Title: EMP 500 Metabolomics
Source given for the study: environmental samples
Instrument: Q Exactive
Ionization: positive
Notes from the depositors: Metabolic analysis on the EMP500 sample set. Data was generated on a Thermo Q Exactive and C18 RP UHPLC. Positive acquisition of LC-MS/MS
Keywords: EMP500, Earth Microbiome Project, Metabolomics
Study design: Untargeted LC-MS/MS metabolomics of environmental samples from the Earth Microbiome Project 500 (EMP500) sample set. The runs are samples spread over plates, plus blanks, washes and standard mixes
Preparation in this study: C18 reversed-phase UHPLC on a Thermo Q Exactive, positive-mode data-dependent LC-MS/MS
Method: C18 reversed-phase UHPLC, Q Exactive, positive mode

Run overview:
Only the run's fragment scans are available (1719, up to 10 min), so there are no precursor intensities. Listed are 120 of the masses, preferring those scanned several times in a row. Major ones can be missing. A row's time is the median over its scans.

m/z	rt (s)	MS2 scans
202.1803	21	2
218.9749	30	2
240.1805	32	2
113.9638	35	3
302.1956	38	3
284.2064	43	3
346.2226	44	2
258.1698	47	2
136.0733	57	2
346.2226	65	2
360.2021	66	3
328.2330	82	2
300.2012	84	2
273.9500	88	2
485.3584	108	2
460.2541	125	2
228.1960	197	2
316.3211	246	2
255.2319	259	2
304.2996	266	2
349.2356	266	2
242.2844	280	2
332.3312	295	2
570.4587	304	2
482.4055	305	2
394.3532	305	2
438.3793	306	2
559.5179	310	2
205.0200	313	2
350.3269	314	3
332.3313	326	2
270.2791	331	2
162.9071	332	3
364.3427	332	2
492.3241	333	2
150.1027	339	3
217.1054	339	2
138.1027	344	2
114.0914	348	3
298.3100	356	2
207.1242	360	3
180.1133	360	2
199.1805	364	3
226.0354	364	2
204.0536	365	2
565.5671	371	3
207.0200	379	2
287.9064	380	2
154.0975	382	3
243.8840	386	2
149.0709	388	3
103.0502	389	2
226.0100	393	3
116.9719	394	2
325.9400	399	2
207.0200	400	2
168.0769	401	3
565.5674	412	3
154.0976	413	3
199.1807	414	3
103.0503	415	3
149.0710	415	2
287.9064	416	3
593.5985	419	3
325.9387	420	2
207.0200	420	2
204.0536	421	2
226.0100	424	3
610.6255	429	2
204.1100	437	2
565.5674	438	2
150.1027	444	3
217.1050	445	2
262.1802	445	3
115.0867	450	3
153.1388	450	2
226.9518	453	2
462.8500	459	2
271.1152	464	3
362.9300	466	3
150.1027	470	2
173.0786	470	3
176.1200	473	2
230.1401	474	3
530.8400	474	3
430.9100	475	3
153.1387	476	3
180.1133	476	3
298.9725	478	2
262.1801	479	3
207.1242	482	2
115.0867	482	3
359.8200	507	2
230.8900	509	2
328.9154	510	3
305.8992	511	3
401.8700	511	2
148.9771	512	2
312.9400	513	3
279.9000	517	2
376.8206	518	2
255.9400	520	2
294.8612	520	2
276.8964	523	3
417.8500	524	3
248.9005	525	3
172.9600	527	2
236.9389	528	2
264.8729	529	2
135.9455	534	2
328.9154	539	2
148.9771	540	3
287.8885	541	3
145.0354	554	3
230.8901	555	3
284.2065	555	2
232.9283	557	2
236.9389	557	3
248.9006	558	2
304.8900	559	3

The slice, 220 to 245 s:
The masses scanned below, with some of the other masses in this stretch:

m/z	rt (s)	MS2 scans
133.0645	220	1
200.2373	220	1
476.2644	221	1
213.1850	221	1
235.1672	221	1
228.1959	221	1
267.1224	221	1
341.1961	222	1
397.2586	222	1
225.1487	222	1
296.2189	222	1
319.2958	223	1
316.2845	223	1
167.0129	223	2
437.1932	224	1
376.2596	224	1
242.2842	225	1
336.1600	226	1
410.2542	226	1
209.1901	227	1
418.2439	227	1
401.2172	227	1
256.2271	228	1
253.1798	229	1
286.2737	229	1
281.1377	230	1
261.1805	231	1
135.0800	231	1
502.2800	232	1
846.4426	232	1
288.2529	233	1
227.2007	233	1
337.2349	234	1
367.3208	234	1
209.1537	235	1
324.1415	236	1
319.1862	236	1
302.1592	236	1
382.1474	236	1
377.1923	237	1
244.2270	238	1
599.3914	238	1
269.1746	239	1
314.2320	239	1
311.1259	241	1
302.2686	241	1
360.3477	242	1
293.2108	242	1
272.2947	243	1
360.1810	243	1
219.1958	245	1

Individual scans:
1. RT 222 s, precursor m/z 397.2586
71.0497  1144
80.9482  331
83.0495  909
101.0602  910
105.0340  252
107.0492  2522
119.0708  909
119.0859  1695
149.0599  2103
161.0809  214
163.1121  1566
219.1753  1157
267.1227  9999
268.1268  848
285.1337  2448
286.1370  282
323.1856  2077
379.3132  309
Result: [M+H]+ of C22H36O6, probably CC(C)(C)c1cc(CCC(=O)OCC(CO)(CO)CO)cc(C(C)(C)C)c1O.
Annotated peaks:
- 71.0497 C4H7O+
- 83.0495 C5H7O+
- 101.0602 C5H9O2+
- 107.0492 C7H7O+ hydroxybenzyl
- 119.0708 C5H11O3+ from *CC(CO)(CO)CO
- 119.0859 C9H11+
- 149.0599 C9H9O2+
- 163.1121 C11H15O+
- 219.1753 C15H23O+ from *Cc1cc(C(C)(C)C)c(O)c(C(C)(C)C)c1
- 267.1227 C14H19O5+
- 285.1337 C14H21O6+
- 323.1856 C18H27O5+
Structure candidates for C22H36O6 [M+H]+, most likely first:
- CC(C)(C)c1cc(CCC(=O)OCC(CO)(CO)CO)cc(C(C)(C)C)c1O: 70%
- CC(C)(C)c1cc(CCC(=O)C(O)C(CO)(CO)CO)cc(C(C)(C)C)c1O: 3%
- something else: 27%

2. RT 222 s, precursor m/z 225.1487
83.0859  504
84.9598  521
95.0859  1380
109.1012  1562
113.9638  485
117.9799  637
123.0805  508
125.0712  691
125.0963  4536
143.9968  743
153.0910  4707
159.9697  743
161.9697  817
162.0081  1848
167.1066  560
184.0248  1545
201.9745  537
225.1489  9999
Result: Tentative composition C13H21O3+.
Annotated peaks:
- 83.0859 C6H11+
- 95.0859 C7H11+
- 109.1012 C8H13+
- 123.0805 C8H11O+
- 125.0963 C8H13O+
- 153.0910 C9H13O2+
- 167.1066 C10H15O2+
- 225.1489 C13H21O3+ (precursor)

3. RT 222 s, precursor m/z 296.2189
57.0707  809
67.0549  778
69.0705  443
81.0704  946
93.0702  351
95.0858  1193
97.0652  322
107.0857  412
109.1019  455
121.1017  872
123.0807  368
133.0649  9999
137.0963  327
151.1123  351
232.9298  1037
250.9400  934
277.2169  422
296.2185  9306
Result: By mass alone: 95.0858 C7H11+, 81.0704 C6H9+, 67.0549 C5H7+, 57.0707 C4H9+.

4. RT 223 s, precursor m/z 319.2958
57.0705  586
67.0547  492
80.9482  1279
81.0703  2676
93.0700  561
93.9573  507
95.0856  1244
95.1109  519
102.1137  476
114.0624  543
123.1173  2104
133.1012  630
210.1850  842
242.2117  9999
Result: By mass alone: 95.0856 C7H11+, 93.0700 C7H9+, 81.0703 C6H9+, 57.0705 C4H9+. Tentative formulas, best first: C17H39N2O3+ 0.27.

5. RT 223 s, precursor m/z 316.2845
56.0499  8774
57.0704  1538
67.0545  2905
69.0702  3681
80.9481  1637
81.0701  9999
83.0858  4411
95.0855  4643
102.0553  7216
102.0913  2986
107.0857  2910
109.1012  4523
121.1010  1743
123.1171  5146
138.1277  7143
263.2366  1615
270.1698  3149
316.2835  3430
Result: Tentative composition C18H38NO3+. This scan alone may not settle the call.
Annotated peaks:
- 57.0704 C4H9+
- 67.0545 C5H7+
- 69.0702 C5H9+
- 81.0701 C6H9+
- 83.0858 C6H11+
- 95.0855 C7H11+
- 107.0857 C8H11+
- 109.1012 C8H13+
- 121.1010 C9H13+
- 123.1171 C9H15+
- 263.2366 C18H31O+
- 316.2835 C18H38NO3+ (precursor)

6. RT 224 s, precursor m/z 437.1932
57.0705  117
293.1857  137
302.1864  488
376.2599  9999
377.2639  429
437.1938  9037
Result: Tentative composition C24H30NaO6+. This scan alone may not settle the call. Much of the strong signal is not assigned to this ion.

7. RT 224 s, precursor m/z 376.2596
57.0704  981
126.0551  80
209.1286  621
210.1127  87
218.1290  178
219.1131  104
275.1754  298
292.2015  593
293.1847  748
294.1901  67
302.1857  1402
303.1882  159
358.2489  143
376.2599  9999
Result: [M+H]+ of C21H33N3O3, probably CC(C)(C)C(=O)Nc1cc(NC(=O)C(C)(C)C)cc(NC(=O)C(C)(C)C)c1. Likely class: Benzene and substituted derivatives.
Annotated peaks:
- 57.0704 C4H9+ from *C(C)(C)C
- 126.0551 C6H8NO2+
- 209.1286 C11H17N2O2+
- 210.1127 C11H16NO3+
- 218.1290 C12H16N3O+
- 219.1131 C12H15N2O2+
- 275.1754 C16H23N2O2+ from *c1cc(NC(=O)C(C)(C)C)cc(NC(=O)C(C)(C)C)c1
- 292.2015 C16H26N3O2+ from *Nc1cc(NC(=O)C(C)(C)C)cc(NC(=O)C(C)(C)C)c1
- 302.1857 C17H24N3O2+
- 358.2489 C21H32N3O2+
- 376.2599 C21H34N3O3+ (precursor)
Structure candidates for C21H33N3O3 [M+H]+, most likely first:
- CC(C)(C)C(=O)Nc1cc(NC(=O)C(C)(C)C)cc(NC(=O)C(C)(C)C)c1: 76%
- something else: 24%

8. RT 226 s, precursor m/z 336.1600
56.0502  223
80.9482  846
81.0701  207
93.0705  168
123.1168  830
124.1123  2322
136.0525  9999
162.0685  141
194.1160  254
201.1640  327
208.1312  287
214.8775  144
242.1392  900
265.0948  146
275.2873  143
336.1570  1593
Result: By mass alone: 124.1123 C8H14N+, 123.1168 C9H15+.

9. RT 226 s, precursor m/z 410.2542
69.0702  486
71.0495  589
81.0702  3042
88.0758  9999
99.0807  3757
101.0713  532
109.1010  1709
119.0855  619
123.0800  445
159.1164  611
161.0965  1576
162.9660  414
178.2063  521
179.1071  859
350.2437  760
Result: Tentative composition C22H36NO6+.
Annotated peaks:
- 69.0702 C5H9+
- 71.0495 C4H7O+
- 81.0702 C6H9+
- 88.0758 C4H10NO+
- 99.0807 C6H11O+
- 109.1010 C8H13+
- 119.0855 C9H11+
- 123.0800 C8H11O+
- 159.1164 C12H15+
- 161.0965 C11H13O+
- 179.1071 C11H15O2+

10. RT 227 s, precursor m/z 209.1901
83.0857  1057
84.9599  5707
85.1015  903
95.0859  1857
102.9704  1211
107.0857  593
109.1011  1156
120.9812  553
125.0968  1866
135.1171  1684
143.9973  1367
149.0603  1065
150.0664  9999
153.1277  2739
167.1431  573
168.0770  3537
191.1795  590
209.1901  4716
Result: Composition C14H25O+; not identified further. Much of the strong signal is not assigned to this ion.

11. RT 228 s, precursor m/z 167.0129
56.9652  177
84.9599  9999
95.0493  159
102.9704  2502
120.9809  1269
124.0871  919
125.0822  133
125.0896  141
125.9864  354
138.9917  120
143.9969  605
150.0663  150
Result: Reads as inorganic or metal-containing ion.

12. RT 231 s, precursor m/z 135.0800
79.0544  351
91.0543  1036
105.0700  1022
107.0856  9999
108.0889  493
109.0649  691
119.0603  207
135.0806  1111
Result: Likely formula C9H10O ([M+H]+, ion C9H11O+). Likely class: Benzene and substituted derivatives.
Annotated peaks:
- 91.0543 C7H7+
- 105.0700 C8H9+
- 107.0856 C8H11+
- 109.0649 C7H9O+
- 135.0806 C9H11O+ (precursor)
Structure candidates for C9H10O [M+H]+, most likely first:
- 3,4-Dimethylbenzaldehyde, Cc1ccc(C=O)cc1C: 15%
- 2,4-Dimethylbenzaldehyde, Cc1ccc(C=O)c(C)c1: 7%
- 3,5-Dimethylbenzaldehyde, Cc1cc(C)cc(C=O)c1: 4%
- something else: 74%

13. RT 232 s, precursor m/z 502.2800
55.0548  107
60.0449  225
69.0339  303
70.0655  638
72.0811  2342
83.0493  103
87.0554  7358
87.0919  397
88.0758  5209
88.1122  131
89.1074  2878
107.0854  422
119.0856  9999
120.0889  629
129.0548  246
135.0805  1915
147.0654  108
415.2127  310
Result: By mass alone: 119.0856 C9H11+, 89.1074 C4H13N2+, 88.0758 C4H10NO+, 87.0554 C3H7N2O+, 72.0811 C4H10N+, 70.0655 C4H8N+.

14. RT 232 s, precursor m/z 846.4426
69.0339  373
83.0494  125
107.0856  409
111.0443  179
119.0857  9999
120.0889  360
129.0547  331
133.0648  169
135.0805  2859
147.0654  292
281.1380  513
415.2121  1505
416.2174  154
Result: Tentative composition C48H64NO12+. This ion alone may not settle the call.
Annotated peaks:
- 107.0856 C8H11+
- 119.0857 C9H11+
- 135.0805 C9H11O+
- 281.1380 C15H21O5+
- 415.2121 C24H31O6+

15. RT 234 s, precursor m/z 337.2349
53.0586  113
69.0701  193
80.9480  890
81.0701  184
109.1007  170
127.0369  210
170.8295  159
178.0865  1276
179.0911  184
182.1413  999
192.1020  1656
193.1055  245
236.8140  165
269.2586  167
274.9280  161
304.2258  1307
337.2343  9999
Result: Composition C18H34NaO4+; not identified further. This scan alone may not settle the call.

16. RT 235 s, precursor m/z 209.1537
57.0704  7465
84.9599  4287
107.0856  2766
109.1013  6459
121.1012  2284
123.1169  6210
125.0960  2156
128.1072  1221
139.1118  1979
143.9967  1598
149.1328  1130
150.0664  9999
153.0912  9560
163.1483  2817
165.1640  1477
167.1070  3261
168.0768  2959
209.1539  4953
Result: Composition C13H21O2+; not identified further.
Annotated peaks:
- 57.0704 C4H9+
- 107.0856 C8H11+
- 109.1013 C8H13+
- 121.1012 C9H13+
- 123.1169 C9H15+
- 125.0960 C8H13O+
- 139.1118 C9H15O+
- 149.1328 C11H17+
- 153.0912 C9H13O2+
- 163.1483 C12H19+
- 165.1640 C12H21+
- 167.1070 C10H15O2+
- 209.1539 C13H21O2+ (precursor)

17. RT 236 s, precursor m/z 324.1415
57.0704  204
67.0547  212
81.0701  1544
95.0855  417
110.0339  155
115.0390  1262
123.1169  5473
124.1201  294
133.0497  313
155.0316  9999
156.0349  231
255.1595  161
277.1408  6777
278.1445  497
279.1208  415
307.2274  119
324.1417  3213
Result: Likely formula C14H23NO6 ([M+Na]+, ion C14H23NNaO6+). Likely class: Fatty Acyls.
Annotated peaks:
- 81.0701 C6H9+
- 95.0855 C7H11+
- 115.0390 C5H7O3+
- 123.1169 C9H15+
- 155.0316 C5H8NaO4+
- 279.1208 C13H20NaO5+
- 324.1417 C14H23NNaO6+ (precursor)

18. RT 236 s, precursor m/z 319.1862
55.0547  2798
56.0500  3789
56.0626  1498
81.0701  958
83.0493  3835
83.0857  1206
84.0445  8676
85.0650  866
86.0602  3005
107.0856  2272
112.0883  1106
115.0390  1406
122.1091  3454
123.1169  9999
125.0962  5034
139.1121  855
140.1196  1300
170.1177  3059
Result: Elutes with scan 17, and the two masses fit one molecule, C14H23NO6, as [M+Na]+ there and [M+NH4]+ here. So this ion is probably C14H27N2O6+.
Annotated peaks:
- 55.0547 C4H7+
- 56.0500 C3H6N+
- 81.0701 C6H9+
- 83.0493 C5H7O+
- 83.0857 C6H11+
- 84.0445 C4H6NO+
- 85.0650 C5H9O+
- 86.0602 C4H8NO+
- 107.0856 C8H11+
- 115.0390 C5H7O3+
- 123.1169 C9H15+
- 125.0962 C8H13O+
- 139.1121 C9H15O+
- 170.1177 C9H16NO2+

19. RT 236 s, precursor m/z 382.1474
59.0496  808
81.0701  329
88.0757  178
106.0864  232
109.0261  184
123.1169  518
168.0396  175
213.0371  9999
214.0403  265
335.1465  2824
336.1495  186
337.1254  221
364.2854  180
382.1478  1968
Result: Tentative composition C16H25NNaO8+.
Annotated peaks:
- 59.0496 C3H7O+
- 123.1169 C9H15+
- 213.0371 C7H10NaO6+
- 382.1478 C16H25NNaO8+ (precursor)

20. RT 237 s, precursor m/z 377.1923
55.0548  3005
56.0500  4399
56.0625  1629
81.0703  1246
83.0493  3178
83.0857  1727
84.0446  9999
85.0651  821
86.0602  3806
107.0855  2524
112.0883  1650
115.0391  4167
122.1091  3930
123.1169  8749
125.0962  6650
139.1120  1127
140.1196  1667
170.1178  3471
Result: Tentative composition C19H30NaO6+. This scan alone may not settle the call.
Annotated peaks:
- 55.0548 C4H7+
- 81.0703 C6H9+
- 83.0493 C5H7O+
- 83.0857 C6H11+
- 85.0651 C5H9O+
- 107.0855 C8H11+
- 115.0391 C5H7O3+
- 123.1169 C9H15+
- 125.0962 C8H13O+
- 139.1120 C9H15O+

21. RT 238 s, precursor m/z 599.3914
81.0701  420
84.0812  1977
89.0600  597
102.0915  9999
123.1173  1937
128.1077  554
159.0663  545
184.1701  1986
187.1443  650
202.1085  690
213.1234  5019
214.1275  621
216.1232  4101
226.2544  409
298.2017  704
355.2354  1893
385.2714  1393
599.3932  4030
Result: By mass alone: 128.1077 C7H14NO+, 123.1173 C9H15+, 102.0915 C5H12NO+, 89.0600 C4H9O2+, 84.0812 C5H10N+. Tentative formulas, best first: C31H55N2O9+ 0.32.

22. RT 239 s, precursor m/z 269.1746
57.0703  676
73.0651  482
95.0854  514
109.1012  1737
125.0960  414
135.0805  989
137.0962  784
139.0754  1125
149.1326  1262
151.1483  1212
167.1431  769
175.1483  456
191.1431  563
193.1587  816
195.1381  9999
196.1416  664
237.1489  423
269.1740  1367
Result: Likely formula C15H24O4 ([M+H]+, ion C15H25O4+).
Annotated peaks:
- 57.0703 C4H9+
- 73.0651 C4H9O+
- 95.0854 C7H11+
- 109.1012 C8H13+
- 125.0960 C8H13O+
- 135.0805 C9H11O+
- 137.0962 C9H13O+
- 139.0754 C8H11O2+
- 149.1326 C11H17+
- 151.1483 C11H19+
- 167.1431 C11H19O+
- 175.1483 C13H19+
- 191.1431 C13H19O+
- 193.1587 C13H21O+
- 195.1381 C12H19O2+
- 237.1489 C14H21O3+
- 269.1740 C15H25O4+ (precursor)

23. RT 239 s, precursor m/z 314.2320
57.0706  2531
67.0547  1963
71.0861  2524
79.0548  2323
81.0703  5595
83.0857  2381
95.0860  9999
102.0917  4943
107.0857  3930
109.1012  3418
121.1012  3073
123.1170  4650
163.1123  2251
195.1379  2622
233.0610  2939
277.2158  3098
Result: Composition C17H32NO4+; not identified further.
Annotated peaks:
- 57.0706 C4H9+
- 67.0547 C5H7+
- 71.0861 C5H11+
- 79.0548 C6H7+
- 81.0703 C6H9+
- 83.0857 C6H11+
- 95.0860 C7H11+
- 107.0857 C8H11+
- 109.1012 C8H13+
- 121.1012 C9H13+
- 123.1170 C9H15+
- 163.1123 C11H15O+
- 195.1379 C12H19O2+

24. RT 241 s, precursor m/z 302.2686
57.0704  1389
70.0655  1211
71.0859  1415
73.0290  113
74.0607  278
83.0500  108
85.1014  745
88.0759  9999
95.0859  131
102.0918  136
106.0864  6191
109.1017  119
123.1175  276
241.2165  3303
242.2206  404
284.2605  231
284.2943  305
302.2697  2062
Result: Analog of Lauryl diethanolamide (CCCCCCCCCCCC(=O)N(CCO)CCO); mass difference +14.0157, +CH2. That gives C17H35NO3 ([M+H]+). Likely change: one more CH2 (methylated form or homolog). The link is tentative.
Annotated peaks:
- 57.0704 C4H9+
- 70.0655 C4H8N+
- 71.0859 C5H11+
- 73.0290 C3H5O2+
- 74.0607 C3H8NO+
- 85.1014 C6H13+
- 88.0759 C4H10NO+
- 95.0859 C7H11+
- 102.0918 C5H12NO+
- 106.0864 C4H12NO2+
- 109.1017 C8H13+
- 123.1175 C9H15+
- 241.2165 C15H29O2+
- 302.2697 C17H36NO3+ (precursor)

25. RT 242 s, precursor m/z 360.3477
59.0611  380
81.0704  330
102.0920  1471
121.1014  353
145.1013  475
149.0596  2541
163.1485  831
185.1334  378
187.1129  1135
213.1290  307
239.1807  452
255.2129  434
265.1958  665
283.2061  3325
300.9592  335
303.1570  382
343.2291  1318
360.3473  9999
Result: Tentative composition C21H46NO3+. This scan alone may not settle the call.

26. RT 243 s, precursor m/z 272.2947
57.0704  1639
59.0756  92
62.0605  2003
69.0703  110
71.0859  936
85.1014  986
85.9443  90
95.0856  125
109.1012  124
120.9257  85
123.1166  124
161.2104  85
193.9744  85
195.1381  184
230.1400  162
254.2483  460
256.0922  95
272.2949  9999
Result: Likely formula C17H37NO ([M+H]+, ion C17H38NO+).
Annotated peaks:
- 57.0704 C4H9+
- 62.0605 C2H8NO+
- 69.0703 C5H9+
- 71.0859 C5H11+
- 85.1014 C6H13+
- 95.0856 C7H11+
- 109.1012 C8H13+
- 123.1166 C9H15+
- 272.2949 C17H38NO+ (precursor)
Structure candidates for C17H37NO [M+H]+, most likely first:
- CCCCCCCCCCCCCC(C)NCCO (in silico): 12%
- 2-pentadecoxyethanamine, CCCCCCCCCCCCCCCOCCN: 10%
- something else: 78%

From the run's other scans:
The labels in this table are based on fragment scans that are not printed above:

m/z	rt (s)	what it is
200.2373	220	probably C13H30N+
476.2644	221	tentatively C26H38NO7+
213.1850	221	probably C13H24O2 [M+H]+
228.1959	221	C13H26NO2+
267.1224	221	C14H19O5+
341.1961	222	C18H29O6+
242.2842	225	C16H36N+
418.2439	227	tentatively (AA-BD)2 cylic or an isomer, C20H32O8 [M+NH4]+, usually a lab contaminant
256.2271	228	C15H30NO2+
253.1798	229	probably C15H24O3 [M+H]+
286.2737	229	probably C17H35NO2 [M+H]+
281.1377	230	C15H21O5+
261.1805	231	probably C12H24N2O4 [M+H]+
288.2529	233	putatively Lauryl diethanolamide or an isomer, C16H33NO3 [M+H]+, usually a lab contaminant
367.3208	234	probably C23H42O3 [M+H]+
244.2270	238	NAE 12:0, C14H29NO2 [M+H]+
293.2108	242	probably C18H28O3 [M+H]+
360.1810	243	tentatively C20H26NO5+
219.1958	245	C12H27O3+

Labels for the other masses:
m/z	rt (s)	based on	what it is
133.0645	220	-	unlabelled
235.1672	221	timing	probably [M+Na]+ of the molecule that gives 213.1850 (C13H24O2)
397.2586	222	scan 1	likely CC(C)(C)c1cc(CCC(=O)OCC(CO)(CO)CO)cc(C(C)(C)C)c1O, C22H36O6 [M+H]+, usually a lab contaminant
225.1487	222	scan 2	tentatively C13H21O3+
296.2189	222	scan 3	unlabelled
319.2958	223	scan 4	unlabelled
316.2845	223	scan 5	tentatively C18H38NO3+
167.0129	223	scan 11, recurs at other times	probably an inorganic or metal-containing ion (perhaps background, or a peak's tail)
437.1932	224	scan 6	tentatively C24H30NaO6+ (the spectrum may be mixed)
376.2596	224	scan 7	likely CC(C)(C)C(=O)Nc1cc(NC(=O)C(C)(C)C)cc(NC(=O)C(C)(C)C)c1, C21H33N3O3 [M+H]+, usually a lab contaminant
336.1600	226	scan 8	unlabelled
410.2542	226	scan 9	tentatively C22H36NO6+
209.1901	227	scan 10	probably C14H25O+ (the spectrum may be mixed)
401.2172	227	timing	probably [M+H]+ of the molecule that gives 418.2439 (tentatively (AA-BD)2 cylic or an isomer), usually a lab contaminant
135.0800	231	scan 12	probably C9H10O [M+H]+
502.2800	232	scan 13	unlabelled
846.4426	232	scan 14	tentatively C48H64NO12+
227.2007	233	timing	probably [M+H-NH3]+ of the molecule that gives 244.2270 (NAE 12:0)
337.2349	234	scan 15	probably C18H34NaO4+
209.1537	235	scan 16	C13H21O2+
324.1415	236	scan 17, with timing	probably [M+Na]+ of the molecule that gives 319.1862 (C14H23NO6)
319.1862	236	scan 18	probably C14H23NO6 [M+NH4]+
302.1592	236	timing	probably [M+H]+ of the molecule that gives 319.1862 (C14H23NO6)
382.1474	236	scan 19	tentatively C16H25NNaO8+
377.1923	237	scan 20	tentatively C19H30NaO6+
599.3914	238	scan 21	unlabelled
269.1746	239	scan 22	probably C15H24O4 [M+H]+
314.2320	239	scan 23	C17H32NO4+
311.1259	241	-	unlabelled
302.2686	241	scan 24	probably C17H35NO3 [M+H]+
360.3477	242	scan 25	tentatively C21H46NO3+
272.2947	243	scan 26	probably C17H37NO [M+H]+

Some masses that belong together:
- At 221 s, 2 masses probably come from one molecule, C13H24O2: 213.1850 [M+H]+ and 235.1672 [M+Na]+.
- At 227 s, 2 masses probably come from one molecule, tentatively (AA-BD)2 cylic or an isomer (C20H32O8), usually a lab contaminant: 418.2439 [M+NH4]+ and 401.2172 [M+H]+.
- At 236 s, 3 masses probably come from one molecule, C14H23NO6: 319.1862 [M+NH4]+, 302.1592 [M+H]+ and 324.1415 [M+Na]+.
- At 238 s, 2 masses probably come from one molecule, NAE 12:0 (C14H29NO2): 244.2270 [M+H]+ and 227.2007 [M+H-NH3]+.